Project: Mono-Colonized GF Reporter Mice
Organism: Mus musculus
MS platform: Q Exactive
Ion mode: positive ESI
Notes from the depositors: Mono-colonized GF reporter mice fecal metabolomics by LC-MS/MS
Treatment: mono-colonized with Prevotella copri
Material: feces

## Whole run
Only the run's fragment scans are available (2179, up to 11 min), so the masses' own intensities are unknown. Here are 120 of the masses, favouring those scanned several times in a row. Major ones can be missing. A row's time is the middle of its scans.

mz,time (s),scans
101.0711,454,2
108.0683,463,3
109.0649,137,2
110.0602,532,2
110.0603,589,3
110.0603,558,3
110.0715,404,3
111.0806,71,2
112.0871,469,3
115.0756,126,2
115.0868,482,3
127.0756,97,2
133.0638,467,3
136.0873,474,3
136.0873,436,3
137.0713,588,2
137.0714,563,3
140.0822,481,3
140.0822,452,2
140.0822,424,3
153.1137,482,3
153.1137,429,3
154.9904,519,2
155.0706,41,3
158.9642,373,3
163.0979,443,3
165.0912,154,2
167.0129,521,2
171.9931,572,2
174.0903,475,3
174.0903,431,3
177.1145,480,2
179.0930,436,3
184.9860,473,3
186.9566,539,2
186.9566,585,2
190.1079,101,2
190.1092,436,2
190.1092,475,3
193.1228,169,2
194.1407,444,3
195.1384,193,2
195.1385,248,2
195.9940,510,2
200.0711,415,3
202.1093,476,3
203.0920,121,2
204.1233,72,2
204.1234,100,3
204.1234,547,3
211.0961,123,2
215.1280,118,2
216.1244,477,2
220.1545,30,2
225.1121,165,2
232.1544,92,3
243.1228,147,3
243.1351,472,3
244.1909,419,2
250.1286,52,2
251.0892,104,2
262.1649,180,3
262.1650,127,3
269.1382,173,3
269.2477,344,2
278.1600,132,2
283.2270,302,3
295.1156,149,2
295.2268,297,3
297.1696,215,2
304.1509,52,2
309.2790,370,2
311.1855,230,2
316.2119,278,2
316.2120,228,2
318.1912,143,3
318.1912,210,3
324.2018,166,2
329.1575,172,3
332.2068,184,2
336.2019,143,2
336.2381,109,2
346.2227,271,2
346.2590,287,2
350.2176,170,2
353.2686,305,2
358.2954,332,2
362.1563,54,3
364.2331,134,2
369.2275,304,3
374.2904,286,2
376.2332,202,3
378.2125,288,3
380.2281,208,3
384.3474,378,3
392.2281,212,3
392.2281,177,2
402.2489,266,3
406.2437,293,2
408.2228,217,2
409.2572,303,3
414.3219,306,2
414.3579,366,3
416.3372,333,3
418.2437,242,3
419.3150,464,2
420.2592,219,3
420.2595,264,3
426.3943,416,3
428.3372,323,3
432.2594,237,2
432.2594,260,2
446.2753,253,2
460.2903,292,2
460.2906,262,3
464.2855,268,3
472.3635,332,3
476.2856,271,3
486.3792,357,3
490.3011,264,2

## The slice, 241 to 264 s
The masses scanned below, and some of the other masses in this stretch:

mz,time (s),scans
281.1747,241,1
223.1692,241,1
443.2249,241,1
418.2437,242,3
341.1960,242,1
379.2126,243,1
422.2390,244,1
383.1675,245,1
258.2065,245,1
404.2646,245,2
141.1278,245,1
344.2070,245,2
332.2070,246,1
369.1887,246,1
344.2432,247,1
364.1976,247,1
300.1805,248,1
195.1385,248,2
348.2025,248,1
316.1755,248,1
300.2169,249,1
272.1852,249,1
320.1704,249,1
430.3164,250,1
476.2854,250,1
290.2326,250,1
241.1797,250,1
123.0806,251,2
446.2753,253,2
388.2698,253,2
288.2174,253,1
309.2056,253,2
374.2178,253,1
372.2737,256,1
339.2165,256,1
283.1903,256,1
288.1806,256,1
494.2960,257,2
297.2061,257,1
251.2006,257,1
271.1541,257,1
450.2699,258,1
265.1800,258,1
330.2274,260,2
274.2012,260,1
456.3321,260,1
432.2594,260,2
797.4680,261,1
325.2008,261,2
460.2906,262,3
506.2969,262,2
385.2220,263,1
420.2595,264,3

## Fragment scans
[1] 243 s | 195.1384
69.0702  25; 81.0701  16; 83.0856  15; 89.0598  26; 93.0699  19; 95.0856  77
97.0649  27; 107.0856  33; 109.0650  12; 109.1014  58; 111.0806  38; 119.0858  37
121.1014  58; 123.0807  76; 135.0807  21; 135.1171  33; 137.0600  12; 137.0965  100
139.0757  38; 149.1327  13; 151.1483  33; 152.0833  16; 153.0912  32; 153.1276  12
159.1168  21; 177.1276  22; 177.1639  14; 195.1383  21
Ion C12H19O2+, likely [M+H]+ of C12H18O2; structure open.
Peak assignments:
  69.0702: C5H9+
  81.0701: C6H9+
  83.0856: C6H11+
  93.0699: C7H9+
  95.0856: C7H11+
  97.0649: C6H9O+ (C6H10O lost)
  107.0856: C8H11+ (C4H8O2 lost)
  109.0650: C7H9O+ (C5H10O lost)
  109.1014: C8H13+ (C4H6O2 lost)
  111.0806: C7H11O+ (C5H8O lost)
  119.0858: C9H11+ (C3H8O2 lost)
  135.0807: C9H11O+ (C3H8O lost)
  135.1171: C10H15+ (C2H4O2 lost)
  137.0600: C8H9O2+ (C4H10 lost)
  139.0757: C8H11O2+ (C4H8 lost)
  149.1327: C11H17+ (CH2O2 lost)
  151.1483: C11H19+ (CO2 lost)
  152.0833: C9H12O2+•
  153.0912: C9H13O2+ (C3H6 lost)
  153.1276: C10H17O+ (C2H2O lost)
  159.1168: C12H15+ (2 H2O lost)
  177.1276: C12H17O+ (H2O lost)
  195.1383: C12H19O2+ (precursor)

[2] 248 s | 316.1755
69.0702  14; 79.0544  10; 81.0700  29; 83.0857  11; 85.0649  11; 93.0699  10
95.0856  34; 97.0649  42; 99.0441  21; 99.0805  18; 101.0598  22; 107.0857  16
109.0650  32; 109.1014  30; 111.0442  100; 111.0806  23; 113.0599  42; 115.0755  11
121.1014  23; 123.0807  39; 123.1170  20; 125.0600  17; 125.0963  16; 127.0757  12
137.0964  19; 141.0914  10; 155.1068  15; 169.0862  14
Ion formula C15H26NO6+; adduct and structure open.
Peak assignments:
  69.0702: C5H9+
  79.0544: C6H7+
  81.0700: C6H9+
  83.0857: C6H11+
  85.0649: C5H9O+
  93.0699: C7H9+
  95.0856: C7H11+
  97.0649: C6H9O+
  99.0441: C5H7O2+
  99.0805: C6H11O+
  101.0598: C5H9O2+
  107.0857: C8H11+
  109.0650: C7H9O+
  109.1014: C8H13+
  111.0442: C6H7O2+
  111.0806: C7H11O+
  113.0599: C6H9O2+
  115.0755: C6H11O2+
  123.1170: C9H15+
  125.0600: C7H9O2+
  127.0757: C7H11O2+
  141.0914: C8H13O2+
  155.1068: C9H15O2+
  169.0862: C9H13O3+

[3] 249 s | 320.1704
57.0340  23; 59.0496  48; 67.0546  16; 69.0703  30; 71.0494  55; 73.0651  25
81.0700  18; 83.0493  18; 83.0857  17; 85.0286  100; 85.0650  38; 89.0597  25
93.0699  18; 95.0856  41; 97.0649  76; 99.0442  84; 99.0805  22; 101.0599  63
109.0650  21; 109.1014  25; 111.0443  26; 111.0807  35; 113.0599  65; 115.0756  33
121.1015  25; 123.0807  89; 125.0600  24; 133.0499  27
Ion C14H26NO7+, likely [M+NH4]+ of C14H22O7; structure open.
Peak assignments:
  57.0340: C3H5O+
  59.0496: C3H7O+
  67.0546: C5H7+
  69.0703: C5H9+
  71.0494: C4H7O+
  73.0651: C4H9O+
  81.0700: C6H9+
  83.0493: C5H7O+
  83.0857: C6H11+
  85.0286: C4H5O2+
  85.0650: C5H9O+
  89.0597: C4H9O2+
  93.0699: C7H9+
  95.0856: C7H11+
  97.0649: C6H9O+
  99.0442: C5H7O2+
  99.0805: C6H11O+
  101.0599: C5H9O2+
  109.0650: C7H9O+
  109.1014: C8H13+
  111.0443: C6H7O2+
  111.0807: C7H11O+
  113.0599: C6H9O2+
  115.0756: C6H11O2+
  125.0600: C7H9O2+
  133.0499: C5H9O4+

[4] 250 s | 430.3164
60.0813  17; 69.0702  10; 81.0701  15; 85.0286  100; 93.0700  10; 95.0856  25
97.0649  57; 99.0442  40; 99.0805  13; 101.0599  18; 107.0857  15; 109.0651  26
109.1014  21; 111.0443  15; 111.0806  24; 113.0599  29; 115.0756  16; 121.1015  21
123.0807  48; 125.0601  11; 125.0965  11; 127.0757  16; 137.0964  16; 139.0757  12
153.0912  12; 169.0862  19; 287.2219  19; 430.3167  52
Fragments are those of a acylcarnitine. Mass fits CAR 16:1;O2, C23H43NO6, as [M+H]+.
Peak assignments:
  60.0813: C3H10N+
  69.0702: C5H9+
  81.0701: C6H9+
  85.0286: C4H5O2+
  93.0700: C7H9+
  95.0856: C7H11+
  97.0649: C6H9O+
  99.0442: C5H7O2+
  99.0805: C6H11O+
  101.0599: C5H9O2+
  107.0857: C8H11+
  109.0651: C7H9O+
  109.1014: C8H13+
  111.0443: C6H7O2+
  111.0806: C7H11O+
  113.0599: C6H9O2+
  115.0756: C6H11O2+
  125.0601: C7H9O2+
  127.0757: C7H11O2+
  139.0757: C8H11O2+
  153.0912: C9H13O2+
  169.0862: C9H13O3+
  287.2219: C16H31O4+
  430.3167: C23H44NO6+ (precursor)

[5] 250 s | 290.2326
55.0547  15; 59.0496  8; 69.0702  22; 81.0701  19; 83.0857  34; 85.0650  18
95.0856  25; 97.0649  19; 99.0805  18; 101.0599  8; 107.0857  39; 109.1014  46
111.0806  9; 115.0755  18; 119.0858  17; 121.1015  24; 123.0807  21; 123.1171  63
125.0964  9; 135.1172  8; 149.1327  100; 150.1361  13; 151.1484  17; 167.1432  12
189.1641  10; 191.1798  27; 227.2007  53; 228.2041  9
Ion C15H32NO4+, likely [M+NH4]+ of C15H28O4; structure open.
Peak assignments:
  55.0547: C4H7+
  59.0496: C3H7O+
  69.0702: C5H9+
  81.0701: C6H9+
  83.0857: C6H11+
  85.0650: C5H9O+
  95.0856: C7H11+
  97.0649: C6H9O+
  99.0805: C6H11O+
  101.0599: C5H9O2+
  107.0857: C8H11+
  109.1014: C8H13+
  111.0806: C7H11O+
  115.0755: C6H11O2+
  119.0858: C9H11+
  123.1171: C9H15+
  135.1172: C10H15+
  149.1327: C11H17+
  151.1484: C11H19+
  189.1641: C14H21+
  191.1798: C14H23+
  227.2007: C14H27O2+ (CH5NO2 lost)

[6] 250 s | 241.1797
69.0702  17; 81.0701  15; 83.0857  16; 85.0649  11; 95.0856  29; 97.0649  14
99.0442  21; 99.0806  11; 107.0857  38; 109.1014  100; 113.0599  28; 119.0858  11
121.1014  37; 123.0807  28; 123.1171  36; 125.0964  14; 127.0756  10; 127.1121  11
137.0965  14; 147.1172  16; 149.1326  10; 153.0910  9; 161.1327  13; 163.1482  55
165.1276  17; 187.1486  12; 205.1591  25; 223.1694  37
Ion C14H25O3+, likely [M+H]+ of C14H24O3; structure open.
Peak assignments:
  69.0702: C5H9+
  81.0701: C6H9+
  83.0857: C6H11+
  85.0649: C5H9O+
  95.0856: C7H11+
  97.0649: C6H9O+
  99.0442: C5H7O2+
  99.0806: C6H11O+
  107.0857: C8H11+
  109.1014: C8H13+
  113.0599: C6H9O2+
  119.0858: C9H11+
  123.1171: C9H15+
  127.0756: C7H11O2+
  127.1121: C8H15O+
  147.1172: C11H15+
  149.1326: C11H17+ (C3H8O3 lost)
  153.0910: C9H13O2+ (C5H12O lost)
  161.1327: C12H17+
  163.1482: C12H19+ (C2H6O3 lost)
  165.1276: C11H17O+ (C3H8O2 lost)
  187.1486: C14H19+ (3 H2O lost)
  205.1591: C14H21O+ (2 H2O lost)
  223.1694: C14H23O2+ (H2O lost)

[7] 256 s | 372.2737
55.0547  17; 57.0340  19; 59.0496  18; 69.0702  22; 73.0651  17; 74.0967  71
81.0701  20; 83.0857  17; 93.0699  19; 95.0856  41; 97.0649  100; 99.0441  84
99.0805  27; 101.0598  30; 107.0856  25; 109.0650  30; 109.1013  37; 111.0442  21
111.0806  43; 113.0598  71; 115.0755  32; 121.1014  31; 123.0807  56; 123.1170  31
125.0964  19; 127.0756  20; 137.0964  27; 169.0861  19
Ion formula C20H38NO5+; adduct and structure open.
Peak assignments:
  55.0547: C4H7+
  57.0340: C3H5O+
  59.0496: C3H7O+
  69.0702: C5H9+
  73.0651: C4H9O+
  81.0701: C6H9+
  83.0857: C6H11+
  93.0699: C7H9+
  95.0856: C7H11+
  97.0649: C6H9O+
  99.0441: C5H7O2+
  99.0805: C6H11O+
  101.0598: C5H9O2+
  107.0856: C8H11+
  109.0650: C7H9O+
  109.1013: C8H13+
  111.0442: C6H7O2+
  111.0806: C7H11O+
  113.0598: C6H9O2+
  115.0755: C6H11O2+
  123.1170: C9H15+
  127.0756: C7H11O2+
  169.0861: C9H13O3+

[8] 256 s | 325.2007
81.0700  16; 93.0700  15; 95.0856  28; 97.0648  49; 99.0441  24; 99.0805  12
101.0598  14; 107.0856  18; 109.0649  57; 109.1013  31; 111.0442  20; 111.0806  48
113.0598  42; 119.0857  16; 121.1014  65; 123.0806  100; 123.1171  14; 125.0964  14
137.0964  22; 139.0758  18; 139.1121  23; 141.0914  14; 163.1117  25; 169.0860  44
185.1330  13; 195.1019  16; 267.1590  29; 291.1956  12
Ion formula C18H29O5+; adduct and structure open.
Peak assignments:
  81.0700: C6H9+
  93.0700: C7H9+
  95.0856: C7H11+
  97.0648: C6H9O+
  99.0441: C5H7O2+
  99.0805: C6H11O+
  101.0598: C5H9O2+
  107.0856: C8H11+
  109.0649: C7H9O+
  109.1013: C8H13+
  111.0442: C6H7O2+
  111.0806: C7H11O+
  113.0598: C6H9O2+
  119.0857: C9H11+
  123.1171: C9H15+
  139.0758: C8H11O2+
  139.1121: C9H15O+
  141.0914: C8H13O2+
  163.1117: C11H15O+
  169.0860: C9H13O3+
  195.1019: C11H15O3+
  267.1590: C15H23O4+ (C3H6O lost)

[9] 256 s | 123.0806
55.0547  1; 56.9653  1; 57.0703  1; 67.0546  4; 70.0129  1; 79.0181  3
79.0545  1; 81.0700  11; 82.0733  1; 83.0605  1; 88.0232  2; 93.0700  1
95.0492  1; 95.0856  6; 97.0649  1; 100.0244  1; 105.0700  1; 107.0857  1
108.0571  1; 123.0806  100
Ion formula C8H11O+; adduct and structure open.
Peak assignments:
  55.0547: C4H7+ (C4H4O lost)
  57.0703: C4H9+ (C4H2O lost)
  67.0546: C5H7+ (C3H4O lost)
  79.0181: C5H3O+ (C3H8 lost)
  79.0545: C6H7+ (C2H4O lost)
  81.0700: C6H9+ (C2H2O lost)
  93.0700: C7H9+ (CH2O lost)
  95.0492: C6H7O+ (C2H4 lost)
  95.0856: C7H11+ (CO lost)
  97.0649: C6H9O+ (C2H2 lost)
  105.0700: C8H9+ (H2O lost)

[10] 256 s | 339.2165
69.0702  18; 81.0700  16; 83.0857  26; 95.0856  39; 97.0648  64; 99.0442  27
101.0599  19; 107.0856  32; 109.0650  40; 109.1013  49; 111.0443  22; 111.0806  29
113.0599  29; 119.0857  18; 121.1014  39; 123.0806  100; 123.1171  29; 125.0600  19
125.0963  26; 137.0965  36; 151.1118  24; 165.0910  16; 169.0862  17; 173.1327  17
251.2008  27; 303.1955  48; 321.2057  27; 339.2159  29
Formula only (level 4): ion C19H31O5+; adduct uncertain.
Peak assignments:
  69.0702: C5H9+
  81.0700: C6H9+
  83.0857: C6H11+
  95.0856: C7H11+
  97.0648: C6H9O+
  99.0442: C5H7O2+
  101.0599: C5H9O2+
  107.0856: C8H11+
  109.0650: C7H9O+
  109.1013: C8H13+
  111.0443: C6H7O2+
  111.0806: C7H11O+
  113.0599: C6H9O2+
  119.0857: C9H11+
  123.1171: C9H15+
  125.0600: C7H9O2+
  151.1118: C10H15O+
  165.0910: C10H13O2+
  169.0862: C9H13O3+
  173.1327: C13H17+
  251.2008: C16H27O2+ (C3H4O3 lost)
  303.1955: C19H27O3+ (2 H2O lost)
  321.2057: C19H29O4+ (H2O lost)
  339.2159: C19H31O5+ (precursor)

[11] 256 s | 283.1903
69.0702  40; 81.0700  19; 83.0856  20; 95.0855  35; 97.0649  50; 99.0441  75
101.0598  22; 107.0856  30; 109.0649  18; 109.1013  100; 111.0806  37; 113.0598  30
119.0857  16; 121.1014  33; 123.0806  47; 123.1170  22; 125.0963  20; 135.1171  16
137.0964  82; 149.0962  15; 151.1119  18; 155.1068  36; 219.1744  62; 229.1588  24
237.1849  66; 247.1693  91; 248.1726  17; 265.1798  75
Ion formula C16H27O4+; adduct and structure open.
Peak assignments:
  69.0702: C5H9+
  81.0700: C6H9+
  83.0856: C6H11+
  95.0855: C7H11+
  97.0649: C6H9O+
  99.0441: C5H7O2+
  101.0598: C5H9O2+
  107.0856: C8H11+
  109.0649: C7H9O+
  109.1013: C8H13+
  111.0806: C7H11O+
  113.0598: C6H9O2+
  119.0857: C9H11+
  123.1170: C9H15+
  135.1171: C10H15+
  149.0962: C10H13O+
  151.1119: C10H15O+
  155.1068: C9H15O2+
  219.1744: C15H23O+ (CH2O2 + H2O lost)
  229.1588: C16H21O+ (3 H2O lost)
  237.1849: C15H25O2+ (CH2O2 lost)
  247.1693: C16H23O2+ (2 H2O lost)
  265.1798: C16H25O3+ (H2O lost)

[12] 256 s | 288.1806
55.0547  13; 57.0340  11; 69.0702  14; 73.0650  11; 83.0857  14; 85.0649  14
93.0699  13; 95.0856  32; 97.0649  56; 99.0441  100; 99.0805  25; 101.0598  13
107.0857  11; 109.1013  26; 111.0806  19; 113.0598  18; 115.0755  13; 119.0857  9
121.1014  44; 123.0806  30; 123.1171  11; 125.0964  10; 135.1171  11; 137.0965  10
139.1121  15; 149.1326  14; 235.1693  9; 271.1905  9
Tentative composition C14H26NO5+.
Peak assignments:
  55.0547: C4H7+
  57.0340: C3H5O+
  69.0702: C5H9+
  73.0650: C4H9O+
  83.0857: C6H11+
  85.0649: C5H9O+
  93.0699: C7H9+
  95.0856: C7H11+
  97.0649: C6H9O+
  99.0441: C5H7O2+
  99.0805: C6H11O+
  101.0598: C5H9O2+
  107.0857: C8H11+
  109.1013: C8H13+
  111.0806: C7H11O+
  113.0598: C6H9O2+
  115.0755: C6H11O2+
  119.0857: C9H11+
  123.1171: C9H15+
  135.1171: C10H15+
  139.1121: C9H15O+
  149.1326: C11H17+

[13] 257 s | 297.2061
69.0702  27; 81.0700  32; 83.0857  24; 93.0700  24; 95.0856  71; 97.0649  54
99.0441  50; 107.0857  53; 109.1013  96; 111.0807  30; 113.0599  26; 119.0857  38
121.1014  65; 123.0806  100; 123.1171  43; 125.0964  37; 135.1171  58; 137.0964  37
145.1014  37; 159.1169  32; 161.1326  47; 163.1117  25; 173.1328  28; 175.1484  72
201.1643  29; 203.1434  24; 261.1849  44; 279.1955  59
Ion formula C17H29O4+; adduct and structure open.
Peak assignments:
  69.0702: C5H9+
  81.0700: C6H9+
  83.0857: C6H11+
  93.0700: C7H9+
  95.0856: C7H11+
  97.0649: C6H9O+
  99.0441: C5H7O2+
  107.0857: C8H11+
  109.1013: C8H13+
  111.0807: C7H11O+
  113.0599: C6H9O2+
  119.0857: C9H11+
  123.1171: C9H15+
  135.1171: C10H15+
  145.1014: C11H13+
  159.1169: C12H15+
  161.1326: C12H17+
  163.1117: C11H15O+
  175.1484: C13H19+
  201.1643: C15H21+
  203.1434: C14H19O+
  261.1849: C17H25O2+ (2 H2O lost)
  279.1955: C17H27O3+ (H2O lost)

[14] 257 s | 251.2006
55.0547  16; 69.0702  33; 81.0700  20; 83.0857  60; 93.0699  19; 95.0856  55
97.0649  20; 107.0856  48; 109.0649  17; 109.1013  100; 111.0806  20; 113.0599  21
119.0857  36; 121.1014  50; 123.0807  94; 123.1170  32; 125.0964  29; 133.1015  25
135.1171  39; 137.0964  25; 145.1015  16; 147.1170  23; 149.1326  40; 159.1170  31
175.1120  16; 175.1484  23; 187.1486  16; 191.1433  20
Ion formula C16H27O2+; adduct and structure open.
Peak assignments:
  55.0547: C4H7+
  69.0702: C5H9+
  81.0700: C6H9+
  83.0857: C6H11+
  93.0699: C7H9+
  95.0856: C7H11+
  97.0649: C6H9O+
  107.0856: C8H11+
  109.0649: C7H9O+
  109.1013: C8H13+
  111.0806: C7H11O+
  113.0599: C6H9O2+
  119.0857: C9H11+
  123.1170: C9H15+
  133.1015: C10H13+
  135.1171: C10H15+
  147.1170: C11H15+
  149.1326: C11H17+
  175.1484: C13H19+ (C3H8O2 lost)
  187.1486: C14H19+
  191.1433: C13H19O+ (C3H8O lost)

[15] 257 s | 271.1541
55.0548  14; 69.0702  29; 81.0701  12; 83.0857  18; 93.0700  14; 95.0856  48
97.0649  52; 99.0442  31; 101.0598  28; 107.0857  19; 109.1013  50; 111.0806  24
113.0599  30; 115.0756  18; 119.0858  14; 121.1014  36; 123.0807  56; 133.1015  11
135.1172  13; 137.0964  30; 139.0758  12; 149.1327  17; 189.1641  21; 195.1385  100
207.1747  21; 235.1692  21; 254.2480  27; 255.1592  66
Ion formula C14H23O5+; adduct and structure open.
Peak assignments:
  55.0548: C4H7+
  69.0702: C5H9+
  81.0701: C6H9+
  83.0857: C6H11+
  93.0700: C7H9+
  95.0856: C7H11+
  97.0649: C6H9O+
  99.0442: C5H7O2+
  101.0598: C5H9O2+
  107.0857: C8H11+
  109.1013: C8H13+
  111.0806: C7H11O+
  113.0599: C6H9O2+
  115.0756: C6H11O2+
  119.0858: C9H11+
  133.1015: C10H13+
  135.1172: C10H15+
  139.0758: C8H11O2+
  149.1327: C11H17+
  195.1385: C12H19O2+ (C2H4O3 lost)

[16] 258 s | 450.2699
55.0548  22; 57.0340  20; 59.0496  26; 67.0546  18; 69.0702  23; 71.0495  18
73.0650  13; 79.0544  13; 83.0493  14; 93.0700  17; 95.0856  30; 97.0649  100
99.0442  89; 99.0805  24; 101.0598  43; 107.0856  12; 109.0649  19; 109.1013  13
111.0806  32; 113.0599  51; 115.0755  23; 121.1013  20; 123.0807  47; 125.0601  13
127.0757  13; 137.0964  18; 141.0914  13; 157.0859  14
Ion C21H40NO9+, likely [M+NH4]+ of C21H36O9; structure open.
Peak assignments:
  55.0548: C4H7+
  57.0340: C3H5O+
  59.0496: C3H7O+
  67.0546: C5H7+
  69.0702: C5H9+
  71.0495: C4H7O+
  73.0650: C4H9O+
  79.0544: C6H7+
  83.0493: C5H7O+
  93.0700: C7H9+
  95.0856: C7H11+
  97.0649: C6H9O+
  99.0442: C5H7O2+
  99.0805: C6H11O+
  101.0598: C5H9O2+
  107.0856: C8H11+
  109.0649: C7H9O+
  109.1013: C8H13+
  111.0806: C7H11O+
  113.0599: C6H9O2+
  115.0755: C6H11O2+
  125.0601: C7H9O2+
  127.0757: C7H11O2+
  141.0914: C8H13O2+
  157.0859: C8H13O3+

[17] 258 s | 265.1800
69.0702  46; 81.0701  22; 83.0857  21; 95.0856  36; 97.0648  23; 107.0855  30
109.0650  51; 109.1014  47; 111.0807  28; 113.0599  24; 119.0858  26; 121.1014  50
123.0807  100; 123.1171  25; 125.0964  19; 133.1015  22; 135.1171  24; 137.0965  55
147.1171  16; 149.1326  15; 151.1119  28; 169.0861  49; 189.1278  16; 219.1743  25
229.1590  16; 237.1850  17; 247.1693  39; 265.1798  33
Ion formula C16H25O3+; adduct and structure open.
Peak assignments:
  69.0702: C5H9+
  81.0701: C6H9+
  83.0857: C6H11+
  95.0856: C7H11+
  97.0648: C6H9O+
  107.0855: C8H11+
  109.0650: C7H9O+
  109.1014: C8H13+
  111.0807: C7H11O+
  113.0599: C6H9O2+
  119.0858: C9H11+
  123.1171: C9H15+
  133.1015: C10H13+
  135.1171: C10H15+
  147.1171: C11H15+
  149.1326: C11H17+
  151.1119: C10H15O+
  169.0861: C9H13O3+ (C7H12 lost)
  189.1278: C13H17O+ (C3H8O2 lost)
  219.1743: C15H23O+ (CH2O2 lost)
  229.1590: C16H21O+ (2 H2O lost)
  237.1850: C15H25O2+ (CO lost)
  247.1693: C16H23O2+ (H2O lost)
  265.1798: C16H25O3+ (precursor)

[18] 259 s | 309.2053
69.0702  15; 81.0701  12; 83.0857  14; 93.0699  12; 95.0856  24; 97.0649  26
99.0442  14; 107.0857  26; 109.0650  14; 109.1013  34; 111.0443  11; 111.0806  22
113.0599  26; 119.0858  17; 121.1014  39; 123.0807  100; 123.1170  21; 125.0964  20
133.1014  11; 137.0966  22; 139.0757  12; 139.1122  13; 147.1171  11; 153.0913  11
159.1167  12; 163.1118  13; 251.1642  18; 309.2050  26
Ion formula C18H29O4+; adduct and structure open.
Peak assignments:
  69.0702: C5H9+
  81.0701: C6H9+
  83.0857: C6H11+
  93.0699: C7H9+
  95.0856: C7H11+
  97.0649: C6H9O+
  99.0442: C5H7O2+
  107.0857: C8H11+
  109.0650: C7H9O+
  109.1013: C8H13+
  111.0443: C6H7O2+
  111.0806: C7H11O+
  113.0599: C6H9O2+
  119.0858: C9H11+
  123.1170: C9H15+
  133.1014: C10H13+
  139.0757: C8H11O2+
  139.1122: C9H15O+
  147.1171: C11H15+
  153.0913: C9H13O2+
  159.1167: C12H15+
  163.1118: C11H15O+
  251.1642: C15H23O3+ (C3H6O lost)
  309.2050: C18H29O4+ (precursor)

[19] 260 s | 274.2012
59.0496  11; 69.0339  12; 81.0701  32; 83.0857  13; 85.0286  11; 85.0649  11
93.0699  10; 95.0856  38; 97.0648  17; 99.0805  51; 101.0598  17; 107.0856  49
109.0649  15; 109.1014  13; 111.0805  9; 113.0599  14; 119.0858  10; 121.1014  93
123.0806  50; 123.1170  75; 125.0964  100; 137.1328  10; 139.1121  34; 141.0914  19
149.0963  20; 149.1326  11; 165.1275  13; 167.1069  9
Ion formula C14H28NO4+; adduct and structure open.
Peak assignments:
  59.0496: C3H7O+
  69.0339: C4H5O+
  81.0701: C6H9+
  83.0857: C6H11+
  85.0286: C4H5O2+
  85.0649: C5H9O+
  93.0699: C7H9+
  95.0856: C7H11+
  97.0648: C6H9O+
  99.0805: C6H11O+
  101.0598: C5H9O2+
  107.0856: C8H11+
  109.0649: C7H9O+
  109.1014: C8H13+
  111.0805: C7H11O+
  113.0599: C6H9O2+
  119.0858: C9H11+
  123.1170: C9H15+
  137.1328: C10H17+
  139.1121: C9H15O+
  141.0914: C8H13O2+
  149.0963: C10H13O+
  149.1326: C11H17+
  165.1275: C11H17O+

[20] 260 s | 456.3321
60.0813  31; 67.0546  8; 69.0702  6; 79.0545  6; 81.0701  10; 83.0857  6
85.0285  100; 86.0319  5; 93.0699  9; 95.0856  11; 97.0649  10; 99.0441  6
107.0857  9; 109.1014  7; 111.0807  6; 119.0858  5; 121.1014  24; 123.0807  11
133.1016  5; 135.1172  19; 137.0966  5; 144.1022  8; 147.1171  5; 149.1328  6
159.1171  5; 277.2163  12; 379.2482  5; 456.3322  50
Level 3: CAR 18:2;O2 | C25H45NO6 | [M+H]+.
Peak assignments:
  60.0813: C3H10N+
  67.0546: C5H7+
  69.0702: C5H9+
  79.0545: C6H7+
  81.0701: C6H9+
  83.0857: C6H11+
  85.0285: C4H5O2+
  93.0699: C7H9+
  95.0856: C7H11+
  97.0649: C6H9O+
  99.0441: C5H7O2+
  107.0857: C8H11+
  109.1014: C8H13+
  111.0807: C7H11O+
  119.0858: C9H11+
  133.1016: C10H13+
  135.1172: C10H15+
  144.1022: C7H14NO2+
  147.1171: C11H15+
  149.1328: C11H17+
  159.1171: C12H15+
  277.2163: C18H29O2+
  379.2482: C22H35O5+
  456.3322: C25H46NO6+ (precursor)

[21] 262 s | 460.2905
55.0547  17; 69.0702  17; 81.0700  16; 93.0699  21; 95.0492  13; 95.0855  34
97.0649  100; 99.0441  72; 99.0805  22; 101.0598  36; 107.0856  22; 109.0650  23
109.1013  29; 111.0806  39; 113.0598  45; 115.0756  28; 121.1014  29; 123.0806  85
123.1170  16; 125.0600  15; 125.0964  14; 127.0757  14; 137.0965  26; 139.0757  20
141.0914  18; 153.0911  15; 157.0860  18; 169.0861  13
Tentative composition C23H42NO8+.
Peak assignments:
  55.0547: C4H7+
  69.0702: C5H9+
  81.0700: C6H9+
  93.0699: C7H9+
  95.0492: C6H7O+
  95.0855: C7H11+
  97.0649: C6H9O+
  99.0441: C5H7O2+
  99.0805: C6H11O+
  101.0598: C5H9O2+
  107.0856: C8H11+
  109.0650: C7H9O+
  109.1013: C8H13+
  111.0806: C7H11O+
  113.0598: C6H9O2+
  115.0756: C6H11O2+
  123.1170: C9H15+
  125.0600: C7H9O2+
  127.0757: C7H11O2+
  139.0757: C8H11O2+
  141.0914: C8H13O2+
  153.0911: C9H13O2+
  157.0860: C8H13O3+
  169.0861: C9H13O3+

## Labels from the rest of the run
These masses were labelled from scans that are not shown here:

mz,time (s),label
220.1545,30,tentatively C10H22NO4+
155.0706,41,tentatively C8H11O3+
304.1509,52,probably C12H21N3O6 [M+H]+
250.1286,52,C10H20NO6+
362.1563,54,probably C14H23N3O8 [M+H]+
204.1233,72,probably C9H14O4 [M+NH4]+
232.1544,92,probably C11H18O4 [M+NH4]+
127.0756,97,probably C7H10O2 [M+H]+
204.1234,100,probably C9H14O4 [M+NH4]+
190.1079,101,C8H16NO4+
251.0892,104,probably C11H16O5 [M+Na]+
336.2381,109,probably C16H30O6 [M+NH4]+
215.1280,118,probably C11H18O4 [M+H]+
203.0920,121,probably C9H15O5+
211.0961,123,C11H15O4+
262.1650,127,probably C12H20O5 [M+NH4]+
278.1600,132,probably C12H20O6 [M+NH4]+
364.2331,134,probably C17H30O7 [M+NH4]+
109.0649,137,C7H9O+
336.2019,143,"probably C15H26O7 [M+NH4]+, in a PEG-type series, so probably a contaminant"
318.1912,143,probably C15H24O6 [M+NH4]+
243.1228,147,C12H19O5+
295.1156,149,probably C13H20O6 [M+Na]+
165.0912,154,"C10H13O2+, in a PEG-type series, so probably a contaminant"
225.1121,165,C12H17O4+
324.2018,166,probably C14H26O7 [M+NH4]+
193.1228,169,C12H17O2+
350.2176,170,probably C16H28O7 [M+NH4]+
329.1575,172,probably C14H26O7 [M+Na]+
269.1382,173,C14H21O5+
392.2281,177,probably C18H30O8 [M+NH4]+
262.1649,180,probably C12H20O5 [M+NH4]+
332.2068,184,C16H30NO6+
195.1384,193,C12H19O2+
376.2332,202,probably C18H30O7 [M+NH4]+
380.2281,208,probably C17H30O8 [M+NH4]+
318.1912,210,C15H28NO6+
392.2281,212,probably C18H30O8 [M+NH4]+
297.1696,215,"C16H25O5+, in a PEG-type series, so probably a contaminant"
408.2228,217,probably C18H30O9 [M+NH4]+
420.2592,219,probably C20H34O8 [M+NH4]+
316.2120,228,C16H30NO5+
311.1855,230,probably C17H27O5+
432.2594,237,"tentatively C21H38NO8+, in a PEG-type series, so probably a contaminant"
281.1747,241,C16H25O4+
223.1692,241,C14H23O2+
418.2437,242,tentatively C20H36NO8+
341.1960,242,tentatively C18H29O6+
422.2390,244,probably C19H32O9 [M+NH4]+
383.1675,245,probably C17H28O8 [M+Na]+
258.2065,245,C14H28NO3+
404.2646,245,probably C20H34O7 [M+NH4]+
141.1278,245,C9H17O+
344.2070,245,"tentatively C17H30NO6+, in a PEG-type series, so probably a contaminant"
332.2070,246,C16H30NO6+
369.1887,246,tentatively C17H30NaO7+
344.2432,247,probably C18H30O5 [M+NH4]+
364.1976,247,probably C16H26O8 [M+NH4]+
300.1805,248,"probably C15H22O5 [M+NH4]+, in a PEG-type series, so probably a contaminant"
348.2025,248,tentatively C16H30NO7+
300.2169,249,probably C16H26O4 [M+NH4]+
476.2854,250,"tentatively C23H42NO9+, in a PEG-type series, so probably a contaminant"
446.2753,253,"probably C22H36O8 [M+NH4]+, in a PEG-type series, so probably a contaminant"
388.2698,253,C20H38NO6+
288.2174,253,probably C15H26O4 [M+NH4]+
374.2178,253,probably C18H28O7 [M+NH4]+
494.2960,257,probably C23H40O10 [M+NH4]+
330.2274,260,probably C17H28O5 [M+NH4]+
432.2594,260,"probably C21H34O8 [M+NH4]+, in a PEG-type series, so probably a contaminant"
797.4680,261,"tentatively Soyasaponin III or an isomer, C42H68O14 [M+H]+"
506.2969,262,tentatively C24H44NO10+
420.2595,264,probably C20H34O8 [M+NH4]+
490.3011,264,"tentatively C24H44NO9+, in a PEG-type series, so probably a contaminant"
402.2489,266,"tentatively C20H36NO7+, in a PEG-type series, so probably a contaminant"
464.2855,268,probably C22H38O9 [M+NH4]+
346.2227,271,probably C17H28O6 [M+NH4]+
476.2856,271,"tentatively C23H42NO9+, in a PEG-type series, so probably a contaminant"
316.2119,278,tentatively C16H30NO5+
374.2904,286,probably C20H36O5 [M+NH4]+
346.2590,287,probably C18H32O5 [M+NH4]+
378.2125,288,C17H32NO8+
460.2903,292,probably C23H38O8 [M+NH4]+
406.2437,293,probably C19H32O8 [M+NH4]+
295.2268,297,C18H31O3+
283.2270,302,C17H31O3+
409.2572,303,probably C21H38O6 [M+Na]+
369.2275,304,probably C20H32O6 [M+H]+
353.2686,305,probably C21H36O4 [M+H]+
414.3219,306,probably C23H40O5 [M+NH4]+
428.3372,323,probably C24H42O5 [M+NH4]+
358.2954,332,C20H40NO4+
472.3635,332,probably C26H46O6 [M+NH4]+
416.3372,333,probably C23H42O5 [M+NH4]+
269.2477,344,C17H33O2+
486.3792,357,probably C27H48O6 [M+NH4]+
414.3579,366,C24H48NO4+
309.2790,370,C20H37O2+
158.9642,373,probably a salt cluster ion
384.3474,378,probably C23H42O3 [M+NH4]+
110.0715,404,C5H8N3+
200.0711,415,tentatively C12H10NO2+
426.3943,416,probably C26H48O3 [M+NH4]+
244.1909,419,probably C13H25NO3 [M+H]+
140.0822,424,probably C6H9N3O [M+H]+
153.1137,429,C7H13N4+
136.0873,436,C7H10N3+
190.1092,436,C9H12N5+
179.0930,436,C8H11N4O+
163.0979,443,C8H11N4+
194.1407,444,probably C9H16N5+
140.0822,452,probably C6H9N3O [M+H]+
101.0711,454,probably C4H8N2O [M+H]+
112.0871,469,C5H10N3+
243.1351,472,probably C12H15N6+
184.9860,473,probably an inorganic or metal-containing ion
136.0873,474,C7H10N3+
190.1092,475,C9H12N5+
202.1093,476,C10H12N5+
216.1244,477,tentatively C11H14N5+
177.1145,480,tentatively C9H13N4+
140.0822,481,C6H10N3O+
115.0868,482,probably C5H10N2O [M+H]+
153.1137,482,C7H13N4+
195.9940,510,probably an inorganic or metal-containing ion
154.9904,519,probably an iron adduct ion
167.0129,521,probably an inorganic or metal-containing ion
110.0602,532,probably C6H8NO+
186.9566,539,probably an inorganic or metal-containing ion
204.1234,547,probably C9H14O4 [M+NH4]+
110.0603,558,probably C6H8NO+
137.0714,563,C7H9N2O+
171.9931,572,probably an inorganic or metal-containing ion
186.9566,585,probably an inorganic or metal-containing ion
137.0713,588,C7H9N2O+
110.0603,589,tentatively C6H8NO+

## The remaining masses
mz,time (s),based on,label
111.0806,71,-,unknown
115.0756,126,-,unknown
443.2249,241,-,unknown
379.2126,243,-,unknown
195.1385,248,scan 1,probably C12H18O2 [M+H]+
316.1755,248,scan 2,C15H26NO6+
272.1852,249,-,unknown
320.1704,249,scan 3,probably C14H22O7 [M+NH4]+
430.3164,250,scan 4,"CAR 16:1;O2, C23H43NO6 [M+H]+"
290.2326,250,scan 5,probably C15H28O4 [M+NH4]+
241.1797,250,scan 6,probably C14H24O3 [M+H]+
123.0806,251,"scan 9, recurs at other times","C8H11O+ (perhaps background, or a peak's tail)"
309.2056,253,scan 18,C18H29O4+
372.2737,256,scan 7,C20H38NO5+
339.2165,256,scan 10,C19H31O5+
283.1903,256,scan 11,C16H27O4+
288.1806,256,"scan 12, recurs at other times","tentatively C14H26NO5+ (perhaps background, or a peak's tail)"
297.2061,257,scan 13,C17H29O4+
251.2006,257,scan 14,C16H27O2+
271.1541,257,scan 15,C14H23O5+
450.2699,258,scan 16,probably C21H36O9 [M+NH4]+
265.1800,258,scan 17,C16H25O3+
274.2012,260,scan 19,C14H28NO4+
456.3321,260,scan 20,"CAR 18:2;O2, C25H45NO6 [M+H]+"
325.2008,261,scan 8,C18H29O5+
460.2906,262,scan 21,tentatively C23H42NO8+
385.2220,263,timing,probably [M+H-H2O]+ of the molecule that gives 420.2595 (C20H34O8)
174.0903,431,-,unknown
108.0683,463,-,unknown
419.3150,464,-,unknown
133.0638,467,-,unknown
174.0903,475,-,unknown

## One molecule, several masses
- At 264 s, 2 masses probably come from one molecule, C20H34O8: 420.2595 [M+NH4]+ and 385.2220 [M+H-H2O]+.